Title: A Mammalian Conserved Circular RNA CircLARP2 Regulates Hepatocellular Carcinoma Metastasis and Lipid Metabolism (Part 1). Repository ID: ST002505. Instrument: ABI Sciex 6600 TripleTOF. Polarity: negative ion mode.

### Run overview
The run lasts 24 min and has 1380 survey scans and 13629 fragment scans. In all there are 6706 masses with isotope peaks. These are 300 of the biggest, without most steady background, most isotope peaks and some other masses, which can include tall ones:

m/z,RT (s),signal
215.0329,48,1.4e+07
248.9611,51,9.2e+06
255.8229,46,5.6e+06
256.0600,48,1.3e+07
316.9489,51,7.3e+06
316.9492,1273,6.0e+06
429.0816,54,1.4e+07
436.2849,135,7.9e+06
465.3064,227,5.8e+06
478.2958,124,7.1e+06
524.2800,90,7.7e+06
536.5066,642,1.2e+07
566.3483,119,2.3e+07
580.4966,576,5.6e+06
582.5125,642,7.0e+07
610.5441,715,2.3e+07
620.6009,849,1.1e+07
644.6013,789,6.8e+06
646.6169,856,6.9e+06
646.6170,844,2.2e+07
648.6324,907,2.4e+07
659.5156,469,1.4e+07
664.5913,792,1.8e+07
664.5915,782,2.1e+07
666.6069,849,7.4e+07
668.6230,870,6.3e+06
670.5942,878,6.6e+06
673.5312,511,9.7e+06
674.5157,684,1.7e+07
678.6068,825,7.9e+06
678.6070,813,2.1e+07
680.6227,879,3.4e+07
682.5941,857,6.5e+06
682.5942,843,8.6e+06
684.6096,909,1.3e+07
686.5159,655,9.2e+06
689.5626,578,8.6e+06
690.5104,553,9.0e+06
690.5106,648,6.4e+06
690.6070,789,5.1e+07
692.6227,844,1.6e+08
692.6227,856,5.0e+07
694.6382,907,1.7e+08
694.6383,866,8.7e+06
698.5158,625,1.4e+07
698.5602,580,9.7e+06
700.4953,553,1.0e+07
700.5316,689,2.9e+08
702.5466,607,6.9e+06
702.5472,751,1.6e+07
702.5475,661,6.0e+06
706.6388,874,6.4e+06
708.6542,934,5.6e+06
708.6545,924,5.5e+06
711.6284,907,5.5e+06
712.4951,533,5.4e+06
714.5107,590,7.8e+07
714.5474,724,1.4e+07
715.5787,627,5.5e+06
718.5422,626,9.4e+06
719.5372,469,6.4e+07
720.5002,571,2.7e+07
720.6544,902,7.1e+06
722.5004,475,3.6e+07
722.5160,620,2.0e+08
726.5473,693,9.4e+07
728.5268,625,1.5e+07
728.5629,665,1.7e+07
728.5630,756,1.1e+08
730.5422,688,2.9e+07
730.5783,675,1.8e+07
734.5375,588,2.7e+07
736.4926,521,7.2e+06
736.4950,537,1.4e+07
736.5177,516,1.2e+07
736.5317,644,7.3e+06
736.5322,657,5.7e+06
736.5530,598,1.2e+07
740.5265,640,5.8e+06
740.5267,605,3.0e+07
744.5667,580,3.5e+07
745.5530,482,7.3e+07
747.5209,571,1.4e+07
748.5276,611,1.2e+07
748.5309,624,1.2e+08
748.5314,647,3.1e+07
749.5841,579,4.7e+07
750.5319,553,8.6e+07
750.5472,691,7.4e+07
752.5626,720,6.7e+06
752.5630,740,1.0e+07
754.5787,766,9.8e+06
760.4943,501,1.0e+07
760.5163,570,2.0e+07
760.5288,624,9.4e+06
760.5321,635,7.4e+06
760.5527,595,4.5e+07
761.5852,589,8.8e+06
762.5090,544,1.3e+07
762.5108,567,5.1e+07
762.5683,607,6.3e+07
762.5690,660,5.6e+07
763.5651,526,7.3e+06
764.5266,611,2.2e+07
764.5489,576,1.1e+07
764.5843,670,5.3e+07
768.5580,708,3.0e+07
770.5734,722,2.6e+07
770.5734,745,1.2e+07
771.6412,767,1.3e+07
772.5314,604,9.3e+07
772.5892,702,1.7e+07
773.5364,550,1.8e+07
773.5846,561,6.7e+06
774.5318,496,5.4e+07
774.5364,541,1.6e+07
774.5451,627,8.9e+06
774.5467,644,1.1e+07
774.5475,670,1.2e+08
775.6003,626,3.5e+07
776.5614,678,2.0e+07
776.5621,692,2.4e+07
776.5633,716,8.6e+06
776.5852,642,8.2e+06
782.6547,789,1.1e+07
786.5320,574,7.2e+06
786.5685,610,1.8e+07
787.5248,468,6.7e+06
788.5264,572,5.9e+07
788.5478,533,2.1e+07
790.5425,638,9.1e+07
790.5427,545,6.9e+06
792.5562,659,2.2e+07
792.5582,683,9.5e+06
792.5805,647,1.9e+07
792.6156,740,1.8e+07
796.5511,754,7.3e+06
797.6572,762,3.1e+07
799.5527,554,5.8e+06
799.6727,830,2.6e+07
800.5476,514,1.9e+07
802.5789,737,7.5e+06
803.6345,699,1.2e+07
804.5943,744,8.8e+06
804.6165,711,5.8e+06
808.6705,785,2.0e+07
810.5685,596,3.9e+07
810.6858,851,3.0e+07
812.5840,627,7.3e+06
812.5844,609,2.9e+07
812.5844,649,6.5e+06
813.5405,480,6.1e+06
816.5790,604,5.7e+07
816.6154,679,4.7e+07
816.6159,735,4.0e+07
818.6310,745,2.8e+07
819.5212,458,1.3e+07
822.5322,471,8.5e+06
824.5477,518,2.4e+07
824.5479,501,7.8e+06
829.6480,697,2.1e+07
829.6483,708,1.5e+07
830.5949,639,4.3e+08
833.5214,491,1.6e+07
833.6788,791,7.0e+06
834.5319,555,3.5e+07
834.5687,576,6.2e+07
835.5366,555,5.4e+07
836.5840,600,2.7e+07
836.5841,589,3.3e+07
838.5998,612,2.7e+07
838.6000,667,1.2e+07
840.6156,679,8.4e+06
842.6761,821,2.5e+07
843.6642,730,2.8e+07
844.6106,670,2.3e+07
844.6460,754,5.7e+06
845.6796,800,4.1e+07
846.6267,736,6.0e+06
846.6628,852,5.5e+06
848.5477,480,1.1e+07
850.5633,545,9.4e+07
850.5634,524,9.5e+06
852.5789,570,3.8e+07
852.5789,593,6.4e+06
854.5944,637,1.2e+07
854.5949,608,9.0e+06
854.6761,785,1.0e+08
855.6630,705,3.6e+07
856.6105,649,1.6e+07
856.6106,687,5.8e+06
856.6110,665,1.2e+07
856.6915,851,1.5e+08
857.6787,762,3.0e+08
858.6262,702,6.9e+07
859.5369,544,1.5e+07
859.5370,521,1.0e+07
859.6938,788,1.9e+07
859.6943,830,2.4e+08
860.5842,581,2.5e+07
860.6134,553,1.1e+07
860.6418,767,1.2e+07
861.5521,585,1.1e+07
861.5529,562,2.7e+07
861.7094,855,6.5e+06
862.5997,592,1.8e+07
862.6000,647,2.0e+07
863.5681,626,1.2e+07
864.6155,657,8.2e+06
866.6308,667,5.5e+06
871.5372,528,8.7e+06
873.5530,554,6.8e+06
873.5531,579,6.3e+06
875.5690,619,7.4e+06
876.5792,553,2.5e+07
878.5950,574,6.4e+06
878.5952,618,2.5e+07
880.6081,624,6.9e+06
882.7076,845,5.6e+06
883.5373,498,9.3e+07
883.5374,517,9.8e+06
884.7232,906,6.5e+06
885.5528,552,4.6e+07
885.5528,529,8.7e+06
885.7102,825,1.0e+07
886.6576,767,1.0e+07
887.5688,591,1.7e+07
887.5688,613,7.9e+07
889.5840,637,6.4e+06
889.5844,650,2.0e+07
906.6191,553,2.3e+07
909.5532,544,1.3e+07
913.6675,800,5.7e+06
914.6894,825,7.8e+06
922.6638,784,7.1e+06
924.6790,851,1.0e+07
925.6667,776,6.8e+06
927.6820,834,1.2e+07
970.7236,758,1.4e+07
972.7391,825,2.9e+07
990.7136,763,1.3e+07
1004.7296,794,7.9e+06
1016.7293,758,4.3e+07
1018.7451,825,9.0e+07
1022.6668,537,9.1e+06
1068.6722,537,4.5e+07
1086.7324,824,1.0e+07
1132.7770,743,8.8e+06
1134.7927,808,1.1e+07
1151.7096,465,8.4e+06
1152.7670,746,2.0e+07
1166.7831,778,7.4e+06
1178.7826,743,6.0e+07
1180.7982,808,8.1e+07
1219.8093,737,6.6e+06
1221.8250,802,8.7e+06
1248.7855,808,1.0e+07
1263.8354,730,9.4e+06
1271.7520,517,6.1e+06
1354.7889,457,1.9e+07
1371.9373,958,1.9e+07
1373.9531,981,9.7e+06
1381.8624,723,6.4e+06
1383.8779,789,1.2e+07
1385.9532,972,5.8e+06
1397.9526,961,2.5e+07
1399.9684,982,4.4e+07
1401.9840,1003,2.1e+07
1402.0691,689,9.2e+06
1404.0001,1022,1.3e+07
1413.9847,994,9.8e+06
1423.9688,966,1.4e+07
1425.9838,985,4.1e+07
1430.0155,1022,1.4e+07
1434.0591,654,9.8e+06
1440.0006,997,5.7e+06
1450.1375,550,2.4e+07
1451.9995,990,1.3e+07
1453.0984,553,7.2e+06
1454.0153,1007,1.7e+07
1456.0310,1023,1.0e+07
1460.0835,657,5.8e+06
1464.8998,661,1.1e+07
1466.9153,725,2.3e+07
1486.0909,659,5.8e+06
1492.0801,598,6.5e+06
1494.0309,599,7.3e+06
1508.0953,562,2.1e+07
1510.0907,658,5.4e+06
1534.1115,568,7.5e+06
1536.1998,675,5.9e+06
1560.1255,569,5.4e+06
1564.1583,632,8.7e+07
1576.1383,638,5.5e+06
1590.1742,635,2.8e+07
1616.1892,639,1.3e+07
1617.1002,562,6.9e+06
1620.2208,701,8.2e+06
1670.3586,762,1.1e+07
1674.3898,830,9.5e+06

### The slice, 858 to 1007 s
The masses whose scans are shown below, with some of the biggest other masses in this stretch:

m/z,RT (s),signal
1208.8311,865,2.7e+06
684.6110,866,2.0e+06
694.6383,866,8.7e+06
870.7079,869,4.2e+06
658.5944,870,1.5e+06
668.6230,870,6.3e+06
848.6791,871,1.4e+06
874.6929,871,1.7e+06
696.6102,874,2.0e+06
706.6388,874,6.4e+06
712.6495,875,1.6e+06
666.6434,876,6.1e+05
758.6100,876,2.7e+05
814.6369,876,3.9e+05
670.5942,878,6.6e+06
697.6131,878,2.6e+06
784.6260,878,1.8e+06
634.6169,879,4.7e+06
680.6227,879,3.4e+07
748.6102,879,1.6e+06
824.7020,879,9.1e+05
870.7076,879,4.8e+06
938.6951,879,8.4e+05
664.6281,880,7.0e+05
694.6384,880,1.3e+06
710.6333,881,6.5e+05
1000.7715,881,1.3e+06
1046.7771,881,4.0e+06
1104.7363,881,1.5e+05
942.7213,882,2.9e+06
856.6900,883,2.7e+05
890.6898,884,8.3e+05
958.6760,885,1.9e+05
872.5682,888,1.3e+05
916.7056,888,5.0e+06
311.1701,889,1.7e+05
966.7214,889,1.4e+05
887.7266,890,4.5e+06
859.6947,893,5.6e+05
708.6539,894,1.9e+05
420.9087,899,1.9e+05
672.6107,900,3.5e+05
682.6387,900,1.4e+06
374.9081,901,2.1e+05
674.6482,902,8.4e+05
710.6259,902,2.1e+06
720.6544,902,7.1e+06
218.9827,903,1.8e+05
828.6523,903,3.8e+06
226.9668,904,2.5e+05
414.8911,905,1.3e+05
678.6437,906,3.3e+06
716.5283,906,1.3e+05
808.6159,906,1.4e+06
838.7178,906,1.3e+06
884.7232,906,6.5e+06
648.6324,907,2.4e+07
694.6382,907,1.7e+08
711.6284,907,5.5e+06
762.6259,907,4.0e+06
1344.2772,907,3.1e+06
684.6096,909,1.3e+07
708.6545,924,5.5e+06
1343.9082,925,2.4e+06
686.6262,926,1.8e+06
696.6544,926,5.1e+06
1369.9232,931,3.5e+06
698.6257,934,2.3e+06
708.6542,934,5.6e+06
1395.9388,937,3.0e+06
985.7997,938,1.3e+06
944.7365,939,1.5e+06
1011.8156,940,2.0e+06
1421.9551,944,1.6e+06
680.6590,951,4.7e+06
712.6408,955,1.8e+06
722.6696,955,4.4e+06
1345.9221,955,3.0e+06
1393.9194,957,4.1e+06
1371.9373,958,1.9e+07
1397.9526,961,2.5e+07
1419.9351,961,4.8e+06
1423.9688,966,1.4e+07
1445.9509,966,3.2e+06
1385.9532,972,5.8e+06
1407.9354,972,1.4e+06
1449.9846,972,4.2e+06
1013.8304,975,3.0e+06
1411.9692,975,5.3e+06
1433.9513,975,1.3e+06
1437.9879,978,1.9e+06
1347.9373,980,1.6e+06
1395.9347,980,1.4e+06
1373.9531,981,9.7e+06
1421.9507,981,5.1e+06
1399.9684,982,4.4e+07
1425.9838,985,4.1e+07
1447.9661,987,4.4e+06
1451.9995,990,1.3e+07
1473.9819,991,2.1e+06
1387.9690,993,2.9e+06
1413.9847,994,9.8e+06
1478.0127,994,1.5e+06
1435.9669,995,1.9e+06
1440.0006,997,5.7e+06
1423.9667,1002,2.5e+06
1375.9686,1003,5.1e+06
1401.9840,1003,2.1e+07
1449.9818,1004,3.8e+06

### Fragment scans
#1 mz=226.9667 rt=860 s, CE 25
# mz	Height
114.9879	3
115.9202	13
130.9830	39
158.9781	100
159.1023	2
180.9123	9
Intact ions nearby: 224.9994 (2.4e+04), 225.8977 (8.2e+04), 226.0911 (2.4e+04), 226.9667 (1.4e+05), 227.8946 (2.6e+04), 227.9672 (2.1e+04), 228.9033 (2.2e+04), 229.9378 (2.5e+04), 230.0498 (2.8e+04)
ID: Likely inorganic or metal-containing ion. (p = 0.80)

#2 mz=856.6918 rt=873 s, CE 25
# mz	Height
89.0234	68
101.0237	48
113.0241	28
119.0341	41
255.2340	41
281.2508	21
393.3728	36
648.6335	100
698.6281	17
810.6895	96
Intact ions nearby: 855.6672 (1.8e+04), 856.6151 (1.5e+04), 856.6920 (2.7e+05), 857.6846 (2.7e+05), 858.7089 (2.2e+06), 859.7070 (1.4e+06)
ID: The ion is C49H94NO10-.

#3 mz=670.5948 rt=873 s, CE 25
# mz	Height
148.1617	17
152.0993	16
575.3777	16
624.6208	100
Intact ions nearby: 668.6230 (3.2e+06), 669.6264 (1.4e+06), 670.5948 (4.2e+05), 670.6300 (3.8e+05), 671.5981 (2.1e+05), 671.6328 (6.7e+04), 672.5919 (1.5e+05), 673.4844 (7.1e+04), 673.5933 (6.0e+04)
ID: Ion formula probably C41H81ClNO3-. Another ion of the same compound would help confirm this. Much of the strong signal is not assigned to this ion.

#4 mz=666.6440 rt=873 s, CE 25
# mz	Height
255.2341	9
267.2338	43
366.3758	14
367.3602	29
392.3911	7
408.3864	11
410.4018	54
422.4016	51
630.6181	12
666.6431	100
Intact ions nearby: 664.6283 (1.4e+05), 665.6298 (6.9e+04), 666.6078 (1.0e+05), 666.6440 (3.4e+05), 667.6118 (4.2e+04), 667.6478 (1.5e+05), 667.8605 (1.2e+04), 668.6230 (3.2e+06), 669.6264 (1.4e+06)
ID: The ion is C42H84NO4-. (p = 0.99). Likely class: Sphingolipids.
Peak formulas, by exact mass:
- m/z 255.2341 C16H31O2-
- m/z 267.2338 C17H31O2-
- m/z 366.3758 C24H48NO-
- m/z 367.3602 C24H47O2-
- m/z 392.3911 C26H50NO-
- m/z 408.3864 C26H50NO2-
- m/z 410.4018 C26H52NO2-
- m/z 422.4016 C27H52NO2-
- m/z 666.6431 precursor

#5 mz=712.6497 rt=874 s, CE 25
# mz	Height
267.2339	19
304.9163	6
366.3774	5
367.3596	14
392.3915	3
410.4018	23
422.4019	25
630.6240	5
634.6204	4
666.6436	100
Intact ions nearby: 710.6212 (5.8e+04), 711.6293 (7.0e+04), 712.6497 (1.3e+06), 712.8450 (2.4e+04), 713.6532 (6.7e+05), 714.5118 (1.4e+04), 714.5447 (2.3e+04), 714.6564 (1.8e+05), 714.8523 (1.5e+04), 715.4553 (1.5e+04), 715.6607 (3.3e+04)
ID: The ion is C43H86NO6-. (p = 1.00).
Peak formulas, by exact mass:
- m/z 267.2339 C17H31O2-
- m/z 367.3596 C24H47O2-
- m/z 410.4018 C26H52NO2-
- m/z 422.4019 C27H52NO2-
- m/z 666.6436 C42H84NO4- (CH2O2 lost)

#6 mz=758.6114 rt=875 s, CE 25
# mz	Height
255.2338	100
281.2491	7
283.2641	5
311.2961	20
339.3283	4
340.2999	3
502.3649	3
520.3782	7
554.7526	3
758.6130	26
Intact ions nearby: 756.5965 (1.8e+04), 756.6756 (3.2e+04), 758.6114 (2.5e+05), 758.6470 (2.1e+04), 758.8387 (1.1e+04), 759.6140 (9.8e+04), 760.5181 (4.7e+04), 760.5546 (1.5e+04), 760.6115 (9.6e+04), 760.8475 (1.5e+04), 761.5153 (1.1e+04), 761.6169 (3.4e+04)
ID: C43H85NO7P-; most likely C43H86NO7P as [M-H]-. No structure assigned. (p = 0.92). Likely class: Glycerophospholipids.
Peak formulas, by exact mass:
- m/z 255.2338 C16H31O2-
- m/z 281.2491 C18H33O2-
- m/z 311.2961 C20H39O2-
- m/z 339.3283 C22H43O2-
- m/z 520.3782 C27H55NO6P-
- m/z 758.6130 precursor

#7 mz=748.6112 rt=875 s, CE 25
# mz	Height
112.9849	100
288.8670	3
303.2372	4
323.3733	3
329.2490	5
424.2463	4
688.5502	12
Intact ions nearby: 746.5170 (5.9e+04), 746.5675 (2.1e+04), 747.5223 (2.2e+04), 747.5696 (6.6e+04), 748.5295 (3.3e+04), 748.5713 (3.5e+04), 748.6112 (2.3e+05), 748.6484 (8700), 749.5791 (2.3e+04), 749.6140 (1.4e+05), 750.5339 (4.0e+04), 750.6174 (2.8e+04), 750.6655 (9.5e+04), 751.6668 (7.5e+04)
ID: Elutes with scan 3, and together they fit one molecule, C41H81NO3, as [M+Cl]- there and [M+CF3COO]- here. The ion is then C43H81F3NO5-.

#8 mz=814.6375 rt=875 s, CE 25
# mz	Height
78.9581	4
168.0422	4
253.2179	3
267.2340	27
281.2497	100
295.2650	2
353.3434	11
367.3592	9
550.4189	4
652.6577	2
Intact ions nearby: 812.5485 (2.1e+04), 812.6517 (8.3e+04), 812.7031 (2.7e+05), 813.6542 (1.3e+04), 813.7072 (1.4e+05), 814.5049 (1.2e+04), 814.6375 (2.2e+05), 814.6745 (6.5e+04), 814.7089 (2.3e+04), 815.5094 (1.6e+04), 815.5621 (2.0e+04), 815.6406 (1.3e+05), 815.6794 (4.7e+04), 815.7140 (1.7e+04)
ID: Lipid: PE 41:1 (C46H90NO8P, [M-H]-). Only the total of carbons and double bonds is known.
Peak formulas, by exact mass:
- m/z 267.2340 C17H31O2-
- m/z 281.2497 C18H33O2-
- m/z 353.3434 C23H45O2-
- m/z 367.3592 C24H47O2-

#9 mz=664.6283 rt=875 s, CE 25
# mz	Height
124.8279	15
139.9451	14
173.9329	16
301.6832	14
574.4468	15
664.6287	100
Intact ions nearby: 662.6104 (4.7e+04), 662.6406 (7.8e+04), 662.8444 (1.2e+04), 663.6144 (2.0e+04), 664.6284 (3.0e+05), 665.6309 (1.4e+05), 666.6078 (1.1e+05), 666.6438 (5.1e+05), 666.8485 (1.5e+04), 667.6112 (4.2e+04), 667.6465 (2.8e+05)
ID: Likely inorganic or metal-containing ion. (p = 0.65)

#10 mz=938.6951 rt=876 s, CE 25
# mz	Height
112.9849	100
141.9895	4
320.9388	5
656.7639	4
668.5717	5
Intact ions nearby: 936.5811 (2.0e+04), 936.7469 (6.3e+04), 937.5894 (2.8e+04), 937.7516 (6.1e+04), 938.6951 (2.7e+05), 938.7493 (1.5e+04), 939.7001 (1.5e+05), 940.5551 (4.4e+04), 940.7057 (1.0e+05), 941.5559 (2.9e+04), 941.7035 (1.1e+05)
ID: The ion is C51H95F3NO10-. Another ion of the same compound would help confirm this.

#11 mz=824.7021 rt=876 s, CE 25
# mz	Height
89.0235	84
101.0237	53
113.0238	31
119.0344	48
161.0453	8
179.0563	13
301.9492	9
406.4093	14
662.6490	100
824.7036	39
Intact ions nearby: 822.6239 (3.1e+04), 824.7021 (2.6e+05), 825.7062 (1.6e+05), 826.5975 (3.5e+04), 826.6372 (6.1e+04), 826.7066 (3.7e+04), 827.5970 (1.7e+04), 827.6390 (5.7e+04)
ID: C49H94NO8-; most likely C49H95NO8 as [M-H]-. No structure assigned.

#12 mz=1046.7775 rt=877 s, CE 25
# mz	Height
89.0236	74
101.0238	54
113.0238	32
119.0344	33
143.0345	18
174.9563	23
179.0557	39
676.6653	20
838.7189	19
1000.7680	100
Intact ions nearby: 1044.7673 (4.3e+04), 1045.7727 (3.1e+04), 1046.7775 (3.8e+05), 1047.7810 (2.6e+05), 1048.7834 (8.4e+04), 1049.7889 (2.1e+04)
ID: Ion formula probably C57H108NO15-. Another ion of the same compound would help confirm this. (p = 0.86).
Peak formulas, by exact mass:
- m/z 101.0238 C4H5O3-
- m/z 113.0238 C5H5O3-
- m/z 143.0345 C6H7O4-
- m/z 179.0557 C6H11O6-
- m/z 676.6653 C44H86NO3-
- m/z 838.7189 C50H96NO8-
- m/z 1000.7680 C56H106NO13- (CH2O2 lost)

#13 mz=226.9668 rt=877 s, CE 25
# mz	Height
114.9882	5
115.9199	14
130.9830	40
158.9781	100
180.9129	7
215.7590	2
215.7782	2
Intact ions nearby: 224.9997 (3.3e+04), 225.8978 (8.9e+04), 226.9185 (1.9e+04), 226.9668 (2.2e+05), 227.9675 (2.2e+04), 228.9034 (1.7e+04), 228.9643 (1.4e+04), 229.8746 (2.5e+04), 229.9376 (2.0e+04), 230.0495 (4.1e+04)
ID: Likely inorganic or metal-containing ion. (p = 0.80)

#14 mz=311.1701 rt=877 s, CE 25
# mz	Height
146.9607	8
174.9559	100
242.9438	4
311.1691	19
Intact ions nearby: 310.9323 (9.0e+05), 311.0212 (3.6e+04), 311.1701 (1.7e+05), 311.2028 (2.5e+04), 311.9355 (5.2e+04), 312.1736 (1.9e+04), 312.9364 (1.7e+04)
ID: Ion formula probably C17H27O3S-. This spectrum alone may not be enough to confirm it. Much of the strong signal is not assigned to this ion. The spectrum may be mixed.

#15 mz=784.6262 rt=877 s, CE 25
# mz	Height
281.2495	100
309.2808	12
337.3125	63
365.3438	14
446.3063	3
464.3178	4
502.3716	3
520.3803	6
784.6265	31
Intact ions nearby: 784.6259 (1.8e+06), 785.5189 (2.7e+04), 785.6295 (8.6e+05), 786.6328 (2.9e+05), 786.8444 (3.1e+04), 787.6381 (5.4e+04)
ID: C45H87NO7P-; most likely C45H88NO7P as [M-H]-. No structure assigned. (p = 0.95). Likely class: Glycerophospholipids.
Peak formulas, by exact mass:
- m/z 281.2495 C18H33O2-
- m/z 309.2808 C20H37O2-
- m/z 337.3125 C22H41O2-
- m/z 365.3438 C24H45O2-
- m/z 520.3803 C27H55NO6P-
- m/z 784.6265 precursor

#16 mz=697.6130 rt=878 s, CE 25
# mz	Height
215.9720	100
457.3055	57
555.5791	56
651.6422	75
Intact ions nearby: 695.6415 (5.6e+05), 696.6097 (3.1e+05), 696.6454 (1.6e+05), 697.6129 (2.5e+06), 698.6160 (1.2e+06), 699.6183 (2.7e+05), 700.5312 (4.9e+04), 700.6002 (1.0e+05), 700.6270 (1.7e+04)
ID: Appears at about the same time as scan 3, and the two masses fit one molecule, C41H81NO3, as [M+Cl]- there and [M+NO3]- here. Going by this scan only: Likely inorganic or metal-containing ion. (p = 0.65)

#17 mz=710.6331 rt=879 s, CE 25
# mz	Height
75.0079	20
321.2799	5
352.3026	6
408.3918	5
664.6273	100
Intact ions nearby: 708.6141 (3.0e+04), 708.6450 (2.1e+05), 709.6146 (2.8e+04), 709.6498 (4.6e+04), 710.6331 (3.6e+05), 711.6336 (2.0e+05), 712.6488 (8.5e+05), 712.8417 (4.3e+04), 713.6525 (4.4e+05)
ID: The ion is C43H84NO6-. (p = 0.99).
Peak formulas, by exact mass:
- m/z 321.2799 C21H37O2-
- m/z 352.3026 C25H38N-
- m/z 664.6273 C42H82NO4- (CH2O2 lost)

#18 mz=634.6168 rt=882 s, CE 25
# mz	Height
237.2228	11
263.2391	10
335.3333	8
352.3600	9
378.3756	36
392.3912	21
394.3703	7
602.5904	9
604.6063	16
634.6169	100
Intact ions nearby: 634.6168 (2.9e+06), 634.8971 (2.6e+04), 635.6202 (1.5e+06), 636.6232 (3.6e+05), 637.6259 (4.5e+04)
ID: Comes out with scan 3, and the two masses fit one molecule, C41H81NO3, as [M+Cl]- there and [M-H]- here. That would make the ion C41H80NO3-.
Peak formulas, by exact mass:
- m/z 237.2228 C16H29O-
- m/z 263.2391 C18H31O-
- m/z 335.3333 C23H43O-
- m/z 352.3600 C23H46NO-
- m/z 378.3756 C25H48NO-
- m/z 392.3912 C26H50NO-
- m/z 394.3703 C25H48NO2-
- m/z 602.5904 C40H76NO2- (CH4O lost)
- m/z 604.6063 C40H78NO2- (CH2O lost)
- m/z 634.6169 precursor

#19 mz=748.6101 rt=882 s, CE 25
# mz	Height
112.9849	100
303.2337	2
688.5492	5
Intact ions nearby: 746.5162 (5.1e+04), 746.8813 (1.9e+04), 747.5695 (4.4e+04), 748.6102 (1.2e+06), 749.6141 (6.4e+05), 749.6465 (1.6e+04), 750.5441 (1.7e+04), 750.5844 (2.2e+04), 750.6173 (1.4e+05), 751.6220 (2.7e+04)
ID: Elutes with scan 3, and the two masses fit one molecule, C41H81NO3, as [M+Cl]- there and [M+CF3COO]- here. That would make the ion C43H81F3NO5-.

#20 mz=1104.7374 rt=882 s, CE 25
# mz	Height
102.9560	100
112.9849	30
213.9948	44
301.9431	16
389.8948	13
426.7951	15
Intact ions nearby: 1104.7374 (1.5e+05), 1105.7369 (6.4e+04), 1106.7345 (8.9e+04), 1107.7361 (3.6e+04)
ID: Ion formula probably C57H108ClNNaO15-. Another ion of the same compound would help confirm this.

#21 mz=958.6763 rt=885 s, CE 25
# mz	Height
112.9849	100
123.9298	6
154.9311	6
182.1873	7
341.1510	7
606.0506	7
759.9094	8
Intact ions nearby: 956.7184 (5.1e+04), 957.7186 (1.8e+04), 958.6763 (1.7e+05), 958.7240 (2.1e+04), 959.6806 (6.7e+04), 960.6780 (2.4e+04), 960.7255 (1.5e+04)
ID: Ion formula probably C50H98NNaO12P-. Another ion of the same compound would help confirm this.

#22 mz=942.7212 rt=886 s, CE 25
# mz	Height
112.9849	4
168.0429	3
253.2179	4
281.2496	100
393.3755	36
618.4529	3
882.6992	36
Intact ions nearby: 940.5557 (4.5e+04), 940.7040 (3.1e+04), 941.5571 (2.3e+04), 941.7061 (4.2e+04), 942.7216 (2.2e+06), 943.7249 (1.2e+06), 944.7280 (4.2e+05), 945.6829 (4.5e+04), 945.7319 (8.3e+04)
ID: Fragments are those of a phosphatidylcholine. Mass fits PC 18:1_26:1, C52H100NO8P, as [M+HCOO]-. Chain lengths come from the fragments; sn-positions and double-bond positions are open.
Peak formulas, by exact mass:
- m/z 281.2496 C18H33O2-
- m/z 393.3755 C26H49O2-
- m/z 882.6992 C51H97NO8P- (C2H4O2 lost)

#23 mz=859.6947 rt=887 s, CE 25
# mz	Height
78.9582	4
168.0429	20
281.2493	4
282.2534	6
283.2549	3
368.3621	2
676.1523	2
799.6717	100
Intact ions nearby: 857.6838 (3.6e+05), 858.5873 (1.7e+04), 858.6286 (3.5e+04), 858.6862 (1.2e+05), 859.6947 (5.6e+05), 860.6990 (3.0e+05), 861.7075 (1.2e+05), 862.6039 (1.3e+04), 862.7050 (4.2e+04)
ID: SM 42:1;O2, C47H95N2O6P, [M+HCOO]-; sphingomyelin by its class-specific fragments.
Peak formulas, by exact mass:
- m/z 168.0429 C4H11NO4P-
- m/z 799.6717 C46H92N2O6P- (C2H4O2 lost)

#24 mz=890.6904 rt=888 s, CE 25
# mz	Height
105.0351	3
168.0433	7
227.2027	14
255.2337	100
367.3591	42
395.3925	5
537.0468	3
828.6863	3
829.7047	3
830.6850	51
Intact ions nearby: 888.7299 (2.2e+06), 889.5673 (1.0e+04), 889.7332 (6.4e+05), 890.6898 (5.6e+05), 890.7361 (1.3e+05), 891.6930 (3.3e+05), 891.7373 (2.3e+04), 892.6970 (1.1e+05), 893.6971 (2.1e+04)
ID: The ion is C49H97NO10P-. (p = 0.98).
Peak formulas, by exact mass:
- m/z 168.0433 C4H11NO4P-
- m/z 227.2027 C14H27O2-
- m/z 255.2337 C16H31O2-
- m/z 367.3591 C24H47O2-

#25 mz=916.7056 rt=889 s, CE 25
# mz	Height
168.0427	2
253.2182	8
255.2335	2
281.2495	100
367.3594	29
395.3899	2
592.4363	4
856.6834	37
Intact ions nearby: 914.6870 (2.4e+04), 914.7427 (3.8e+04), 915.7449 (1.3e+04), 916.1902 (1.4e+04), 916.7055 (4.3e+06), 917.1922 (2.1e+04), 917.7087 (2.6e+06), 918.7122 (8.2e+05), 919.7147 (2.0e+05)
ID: The fragments point to phosphatidylcholine: PC 18:1_24:0, C50H98NO8P, [M+HCOO]-.
Peak formulas, by exact mass:
- m/z 253.2182 C16H29O2-
- m/z 281.2495 C18H33O2-
- m/z 367.3594 C24H47O2-
- m/z 856.6834 C49H95NO8P- (C2H4O2 lost)

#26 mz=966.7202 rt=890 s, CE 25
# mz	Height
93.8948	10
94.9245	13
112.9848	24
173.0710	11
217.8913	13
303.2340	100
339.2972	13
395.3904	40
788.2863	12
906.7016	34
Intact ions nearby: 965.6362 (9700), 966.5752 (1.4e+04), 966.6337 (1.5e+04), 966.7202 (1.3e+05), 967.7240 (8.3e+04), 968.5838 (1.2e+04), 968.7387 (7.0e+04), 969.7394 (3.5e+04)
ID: Fragments are those of a phosphatidylcholine. Mass fits PC 20:4_26:0, C54H100NO8P, as [M+HCOO]-. Double-bond positions are not determined.
Peak formulas, by exact mass:
- m/z 303.2340 C20H31O2-
- m/z 395.3904 C26H51O2-
- m/z 906.7016 C53H97NO8P- (C2H4O2 lost)

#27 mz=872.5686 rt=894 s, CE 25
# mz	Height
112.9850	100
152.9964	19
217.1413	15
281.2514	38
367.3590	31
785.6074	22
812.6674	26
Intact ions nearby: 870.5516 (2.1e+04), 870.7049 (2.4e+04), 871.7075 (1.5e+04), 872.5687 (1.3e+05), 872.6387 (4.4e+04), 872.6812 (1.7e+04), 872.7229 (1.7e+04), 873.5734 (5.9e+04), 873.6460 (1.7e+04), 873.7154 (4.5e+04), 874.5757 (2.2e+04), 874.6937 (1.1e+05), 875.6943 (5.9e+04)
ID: Ion formula probably C46H83NO12P-. Much of the strong signal is not assigned to this ion.

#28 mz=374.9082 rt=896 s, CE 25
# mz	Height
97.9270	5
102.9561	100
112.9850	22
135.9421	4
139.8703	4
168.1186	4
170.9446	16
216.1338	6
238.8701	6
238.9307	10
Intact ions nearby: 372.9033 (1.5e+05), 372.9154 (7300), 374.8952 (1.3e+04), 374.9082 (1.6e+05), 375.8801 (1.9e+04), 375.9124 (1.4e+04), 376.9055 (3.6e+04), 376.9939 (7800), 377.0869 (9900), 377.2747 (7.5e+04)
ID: Probably not a sample metabolite as such: salt cluster ion, C5H5O10ClNa5-. A better scan would help confirm this. (p = 0.95)

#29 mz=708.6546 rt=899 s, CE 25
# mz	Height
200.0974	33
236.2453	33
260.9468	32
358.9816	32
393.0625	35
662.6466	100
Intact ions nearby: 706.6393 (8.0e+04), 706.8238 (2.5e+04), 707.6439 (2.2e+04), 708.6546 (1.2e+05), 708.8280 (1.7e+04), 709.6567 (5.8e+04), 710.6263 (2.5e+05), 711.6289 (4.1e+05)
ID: Ion formula probably C44H86NO5-. Much of the strong signal is not assigned to this ion.

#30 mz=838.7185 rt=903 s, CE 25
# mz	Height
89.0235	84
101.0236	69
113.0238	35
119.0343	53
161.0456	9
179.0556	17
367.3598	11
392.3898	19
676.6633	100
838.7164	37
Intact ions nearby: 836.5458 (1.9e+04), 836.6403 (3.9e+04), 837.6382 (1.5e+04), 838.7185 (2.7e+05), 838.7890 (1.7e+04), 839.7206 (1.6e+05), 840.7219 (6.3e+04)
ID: C50H96NO8-; most likely C50H97NO8 as [M-H]-. No structure assigned.

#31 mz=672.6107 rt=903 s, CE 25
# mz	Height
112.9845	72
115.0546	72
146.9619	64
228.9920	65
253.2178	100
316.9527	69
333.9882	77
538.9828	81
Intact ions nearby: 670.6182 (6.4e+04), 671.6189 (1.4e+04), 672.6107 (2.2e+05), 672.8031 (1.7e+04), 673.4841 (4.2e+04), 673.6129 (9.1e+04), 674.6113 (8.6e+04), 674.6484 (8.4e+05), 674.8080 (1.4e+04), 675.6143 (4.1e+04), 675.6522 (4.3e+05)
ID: Likely inorganic or metal-containing ion. (p = 0.65)

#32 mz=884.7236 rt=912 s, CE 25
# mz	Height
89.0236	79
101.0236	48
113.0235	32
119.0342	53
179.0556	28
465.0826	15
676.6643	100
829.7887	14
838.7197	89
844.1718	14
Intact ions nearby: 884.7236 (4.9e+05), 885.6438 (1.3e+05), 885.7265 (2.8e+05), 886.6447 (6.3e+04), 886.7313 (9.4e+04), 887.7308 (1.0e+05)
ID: Appears at about the same time as scan 30, and together they fit one molecule, C50H97NO8, as [M-H]- there and [M+HCOO]- here. The ion is then C51H98NO10-.

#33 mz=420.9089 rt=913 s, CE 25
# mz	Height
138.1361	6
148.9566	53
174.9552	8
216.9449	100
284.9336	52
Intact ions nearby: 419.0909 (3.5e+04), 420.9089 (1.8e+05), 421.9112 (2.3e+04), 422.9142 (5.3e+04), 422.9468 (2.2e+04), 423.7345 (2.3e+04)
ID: Likely inorganic or metal-containing ion. (p = 0.80)

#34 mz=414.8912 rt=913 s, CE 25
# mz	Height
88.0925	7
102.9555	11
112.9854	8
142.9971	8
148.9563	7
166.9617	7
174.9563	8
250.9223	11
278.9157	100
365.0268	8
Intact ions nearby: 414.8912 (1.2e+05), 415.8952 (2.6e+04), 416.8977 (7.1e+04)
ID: Likely inorganic or metal-containing ion. (p = 0.80)

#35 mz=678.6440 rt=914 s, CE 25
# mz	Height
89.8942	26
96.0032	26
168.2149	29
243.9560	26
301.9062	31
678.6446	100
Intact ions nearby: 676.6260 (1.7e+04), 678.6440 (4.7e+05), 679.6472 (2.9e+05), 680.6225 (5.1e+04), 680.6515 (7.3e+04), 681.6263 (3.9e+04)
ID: Likely inorganic or metal-containing ion. (p = 0.65)

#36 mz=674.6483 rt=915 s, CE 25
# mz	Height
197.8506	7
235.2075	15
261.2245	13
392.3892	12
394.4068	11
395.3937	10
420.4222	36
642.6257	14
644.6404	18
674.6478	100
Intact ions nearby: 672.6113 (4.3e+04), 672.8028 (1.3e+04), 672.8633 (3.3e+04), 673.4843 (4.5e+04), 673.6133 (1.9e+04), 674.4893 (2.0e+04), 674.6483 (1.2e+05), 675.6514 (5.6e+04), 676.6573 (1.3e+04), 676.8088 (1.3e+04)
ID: A weak lead: Cer 44:2;O2, C44H85NO3, [M-H]-.

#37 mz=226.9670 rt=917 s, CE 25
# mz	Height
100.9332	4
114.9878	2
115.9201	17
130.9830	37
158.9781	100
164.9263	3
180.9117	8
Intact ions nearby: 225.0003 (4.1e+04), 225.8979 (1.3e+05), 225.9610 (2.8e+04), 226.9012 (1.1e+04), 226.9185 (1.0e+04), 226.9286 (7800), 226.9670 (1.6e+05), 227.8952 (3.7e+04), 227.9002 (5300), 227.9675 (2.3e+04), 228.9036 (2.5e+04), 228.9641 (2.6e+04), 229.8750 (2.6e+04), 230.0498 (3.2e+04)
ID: Likely inorganic or metal-containing ion. (p = 0.80)

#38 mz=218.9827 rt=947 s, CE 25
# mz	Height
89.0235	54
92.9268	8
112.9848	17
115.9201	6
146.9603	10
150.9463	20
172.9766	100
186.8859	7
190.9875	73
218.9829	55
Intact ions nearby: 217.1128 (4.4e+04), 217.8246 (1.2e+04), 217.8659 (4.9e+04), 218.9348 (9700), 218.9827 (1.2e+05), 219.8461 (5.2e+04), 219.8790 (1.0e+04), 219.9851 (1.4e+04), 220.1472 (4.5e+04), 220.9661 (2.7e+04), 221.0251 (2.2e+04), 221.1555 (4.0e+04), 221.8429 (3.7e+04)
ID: Likely inorganic or metal-containing ion. (p = 0.80)

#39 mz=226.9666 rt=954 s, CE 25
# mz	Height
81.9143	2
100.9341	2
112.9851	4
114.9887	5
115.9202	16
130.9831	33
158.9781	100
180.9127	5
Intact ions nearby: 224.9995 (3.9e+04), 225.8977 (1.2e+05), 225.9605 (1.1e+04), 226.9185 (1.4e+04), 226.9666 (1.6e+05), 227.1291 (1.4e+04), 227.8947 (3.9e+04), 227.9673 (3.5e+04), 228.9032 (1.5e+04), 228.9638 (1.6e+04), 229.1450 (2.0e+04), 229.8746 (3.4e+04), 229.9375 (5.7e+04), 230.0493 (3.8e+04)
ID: Likely inorganic or metal-containing ion. (p = 0.80)

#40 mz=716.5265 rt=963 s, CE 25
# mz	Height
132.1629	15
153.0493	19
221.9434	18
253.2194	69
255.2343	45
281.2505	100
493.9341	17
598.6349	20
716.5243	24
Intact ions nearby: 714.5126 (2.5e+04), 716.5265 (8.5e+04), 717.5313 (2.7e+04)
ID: C39H75NO8P-; most likely C39H76NO8P as [M-H]-. No structure assigned.

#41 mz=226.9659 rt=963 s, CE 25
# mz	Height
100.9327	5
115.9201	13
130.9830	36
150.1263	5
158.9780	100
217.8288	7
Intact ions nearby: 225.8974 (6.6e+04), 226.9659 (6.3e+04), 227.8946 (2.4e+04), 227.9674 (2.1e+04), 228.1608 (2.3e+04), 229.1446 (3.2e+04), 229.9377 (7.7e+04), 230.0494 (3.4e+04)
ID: Likely inorganic or metal-containing ion. (p = 0.80)

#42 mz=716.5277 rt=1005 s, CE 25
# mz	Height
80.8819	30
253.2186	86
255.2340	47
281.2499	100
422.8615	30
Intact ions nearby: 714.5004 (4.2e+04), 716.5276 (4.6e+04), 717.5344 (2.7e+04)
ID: Probably PE 34:1, C39H76NO8P, as [M-H]-. (p = 0.81).
Peak formulas, by exact mass:
- m/z 253.2186 C16H29O2-
- m/z 255.2340 C16H31O2-
- m/z 281.2499 C18H33O2-

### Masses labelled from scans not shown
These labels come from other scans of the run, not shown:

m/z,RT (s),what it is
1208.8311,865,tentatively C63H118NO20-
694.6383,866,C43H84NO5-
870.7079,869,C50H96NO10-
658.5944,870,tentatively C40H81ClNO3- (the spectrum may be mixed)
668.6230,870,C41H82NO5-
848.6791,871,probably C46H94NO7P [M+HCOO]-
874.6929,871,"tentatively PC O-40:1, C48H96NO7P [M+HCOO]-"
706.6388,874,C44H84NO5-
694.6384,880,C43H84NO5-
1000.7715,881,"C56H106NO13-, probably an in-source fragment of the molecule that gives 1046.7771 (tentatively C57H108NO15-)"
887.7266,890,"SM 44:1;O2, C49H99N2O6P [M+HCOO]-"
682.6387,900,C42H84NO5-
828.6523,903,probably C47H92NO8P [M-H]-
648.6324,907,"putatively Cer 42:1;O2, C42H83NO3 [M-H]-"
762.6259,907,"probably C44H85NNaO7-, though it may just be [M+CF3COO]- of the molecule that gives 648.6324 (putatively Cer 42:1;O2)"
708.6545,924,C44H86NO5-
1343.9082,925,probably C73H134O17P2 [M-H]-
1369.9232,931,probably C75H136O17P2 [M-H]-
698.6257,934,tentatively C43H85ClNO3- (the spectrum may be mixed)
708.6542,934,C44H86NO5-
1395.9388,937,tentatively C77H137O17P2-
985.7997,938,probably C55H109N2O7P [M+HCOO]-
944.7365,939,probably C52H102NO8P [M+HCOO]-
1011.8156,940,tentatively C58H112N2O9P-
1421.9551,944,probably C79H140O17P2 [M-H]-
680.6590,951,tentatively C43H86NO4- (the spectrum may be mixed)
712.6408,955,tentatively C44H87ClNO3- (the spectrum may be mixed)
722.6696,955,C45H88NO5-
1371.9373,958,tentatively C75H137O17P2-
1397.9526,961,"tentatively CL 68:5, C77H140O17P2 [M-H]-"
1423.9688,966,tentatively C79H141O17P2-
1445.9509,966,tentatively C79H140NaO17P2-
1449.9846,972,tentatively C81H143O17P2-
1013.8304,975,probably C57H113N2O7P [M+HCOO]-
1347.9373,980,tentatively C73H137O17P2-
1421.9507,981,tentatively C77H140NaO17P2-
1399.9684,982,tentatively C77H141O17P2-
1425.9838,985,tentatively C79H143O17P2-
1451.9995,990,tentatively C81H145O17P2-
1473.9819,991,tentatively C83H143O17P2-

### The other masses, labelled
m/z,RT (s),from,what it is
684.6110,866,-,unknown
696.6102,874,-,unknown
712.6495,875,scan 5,C43H86NO6-
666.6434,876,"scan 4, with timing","C42H84NO4-, probably an in-source fragment of the molecule that gives 712.6495 (C43H86NO6-)"
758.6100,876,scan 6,probably C43H86NO7P [M-H]-
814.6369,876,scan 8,"PE 41:1, C46H90NO8P [M-H]-"
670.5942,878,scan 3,"tentatively C41H81ClNO3- (the spectrum may be mixed), which with 634.6169, 680.6227, 697.6131 and 748.6102 fits [M+Cl]- of C41H81NO3"
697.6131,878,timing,probably [M+NO3]- of the molecule that gives 670.5942 (tentatively C41H81NO3)
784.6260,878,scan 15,probably C45H88NO7P [M-H]-
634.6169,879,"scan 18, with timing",probably [M-H]- of the molecule that gives 670.5942 (tentatively C41H81NO3)
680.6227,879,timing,probably [M+HCOO]- of the molecule that gives 670.5942 (tentatively C41H81NO3)
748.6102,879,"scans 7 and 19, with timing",probably [M+CF3COO]- of the molecule that gives 670.5942 (tentatively C41H81NO3)
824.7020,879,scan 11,probably C49H95NO8 [M-H]-
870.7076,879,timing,probably [M+HCOO]- of the molecule that gives 824.7020 (C49H95NO8)
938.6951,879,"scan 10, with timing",probably [M+CF3COO]- of the molecule that gives 824.7020 (C49H95NO8)
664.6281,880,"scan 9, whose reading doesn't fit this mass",unknown
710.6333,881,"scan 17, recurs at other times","C43H84NO6- (perhaps background, or a peak's tail)"
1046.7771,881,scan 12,tentatively C57H108NO15-
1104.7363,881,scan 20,tentatively C57H108ClNNaO15-
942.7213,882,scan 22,"PC 18:1_26:1, C52H100NO8P [M+HCOO]-"
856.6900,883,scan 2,probably C49H94NO10-
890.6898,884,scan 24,C49H97NO10P-
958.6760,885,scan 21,tentatively C50H98NNaO12P-
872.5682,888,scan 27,tentatively C46H83NO12P- (the spectrum may be mixed)
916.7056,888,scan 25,"PC 18:1_24:0, C50H98NO8P [M+HCOO]-"
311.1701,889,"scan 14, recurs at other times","tentatively C17H27O3S- (the spectrum may be mixed) (perhaps background, or a peak's tail)"
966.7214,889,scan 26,"PC 20:4_26:0, C54H100NO8P [M+HCOO]-"
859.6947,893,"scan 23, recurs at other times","SM 42:1;O2, C47H95N2O6P [M+HCOO]- (perhaps background, or a peak's tail)"
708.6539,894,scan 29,tentatively C44H86NO5- (the spectrum may be mixed)
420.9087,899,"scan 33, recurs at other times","probably an inorganic or metal-containing ion (perhaps background, or a peak's tail)"
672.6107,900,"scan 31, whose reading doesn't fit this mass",unknown
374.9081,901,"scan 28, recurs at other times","probably a salt cluster ion (perhaps background, or a peak's tail)"
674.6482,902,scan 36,"tentatively Cer 44:2;O2, C44H85NO3 [M-H]-"
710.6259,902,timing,probably [M+Cl]- of the molecule that gives 674.6482 (tentatively Cer 44:2;O2)
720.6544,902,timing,probably [M+HCOO]- of the molecule that gives 674.6482 (tentatively Cer 44:2;O2)
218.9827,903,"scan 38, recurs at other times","probably an inorganic or metal-containing ion (perhaps background, or a peak's tail)"
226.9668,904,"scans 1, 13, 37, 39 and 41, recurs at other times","probably an inorganic or metal-containing ion (perhaps background, or a peak's tail)"
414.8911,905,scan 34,probably an inorganic or metal-containing ion
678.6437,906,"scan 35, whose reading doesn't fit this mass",unknown
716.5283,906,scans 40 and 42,"likely PE 34:1, C39H76NO8P [M-H]-"
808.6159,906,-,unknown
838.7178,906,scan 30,probably C50H97NO8 [M-H]-
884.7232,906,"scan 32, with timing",probably [M+HCOO]- of the molecule that gives 838.7178 (C50H97NO8)
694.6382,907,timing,probably [M+HCOO]- of the molecule that gives 648.6324 (putatively Cer 42:1;O2)
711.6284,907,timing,probably [M+NO3]- of the molecule that gives 648.6324 (putatively Cer 42:1;O2)
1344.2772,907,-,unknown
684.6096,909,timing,probably [M+Cl]- of the molecule that gives 648.6324 (putatively Cer 42:1;O2)
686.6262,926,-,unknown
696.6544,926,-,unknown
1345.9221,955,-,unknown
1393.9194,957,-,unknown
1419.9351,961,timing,probably [M+Na-2H]- of the molecule that gives 1397.9526 (tentatively CL 68:5)
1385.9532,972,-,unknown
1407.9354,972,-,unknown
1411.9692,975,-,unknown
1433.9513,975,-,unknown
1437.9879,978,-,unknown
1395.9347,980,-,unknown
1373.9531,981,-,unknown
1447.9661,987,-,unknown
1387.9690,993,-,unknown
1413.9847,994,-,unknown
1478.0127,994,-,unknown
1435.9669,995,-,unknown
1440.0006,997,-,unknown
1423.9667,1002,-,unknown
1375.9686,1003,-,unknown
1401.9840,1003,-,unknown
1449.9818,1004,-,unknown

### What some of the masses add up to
- At 878 s, 5 masses probably come from one molecule, C41H81NO3: 670.5942 [M+Cl]-, 634.6169 [M-H]-, 680.6227 [M+HCOO]-, 697.6131 [M+NO3]- and 748.6102 [M+CF3COO]-.
- At 879 s, 3 masses probably come from one molecule, C49H95NO8: 824.7020 [M-H]-, 870.7076 [M+HCOO]- and 938.6951 [M+CF3COO]-.
- At 902 s, 3 masses probably come from one molecule, tentatively Cer 44:2;O2 (C44H85NO3): 674.6482 [M-H]-, 720.6544 [M+HCOO]- and 710.6259 [M+Cl]-.
- At 906 s, 2 masses probably come from one molecule, C50H97NO8: 838.7178 [M-H]- and 884.7232 [M+HCOO]-.
- At 907 s, 4 masses probably come from one molecule, putatively Cer 42:1;O2 (C42H83NO3): 648.6324 [M-H]-, 694.6382 [M+HCOO]-, 684.6096 [M+Cl]- and 711.6284 [M+NO3]-.
- At 961 s, 2 masses probably come from one molecule, tentatively CL 68:5 (C77H140O17P2): 1397.9526 [M-H]- and 1419.9351 [M+Na-2H]-.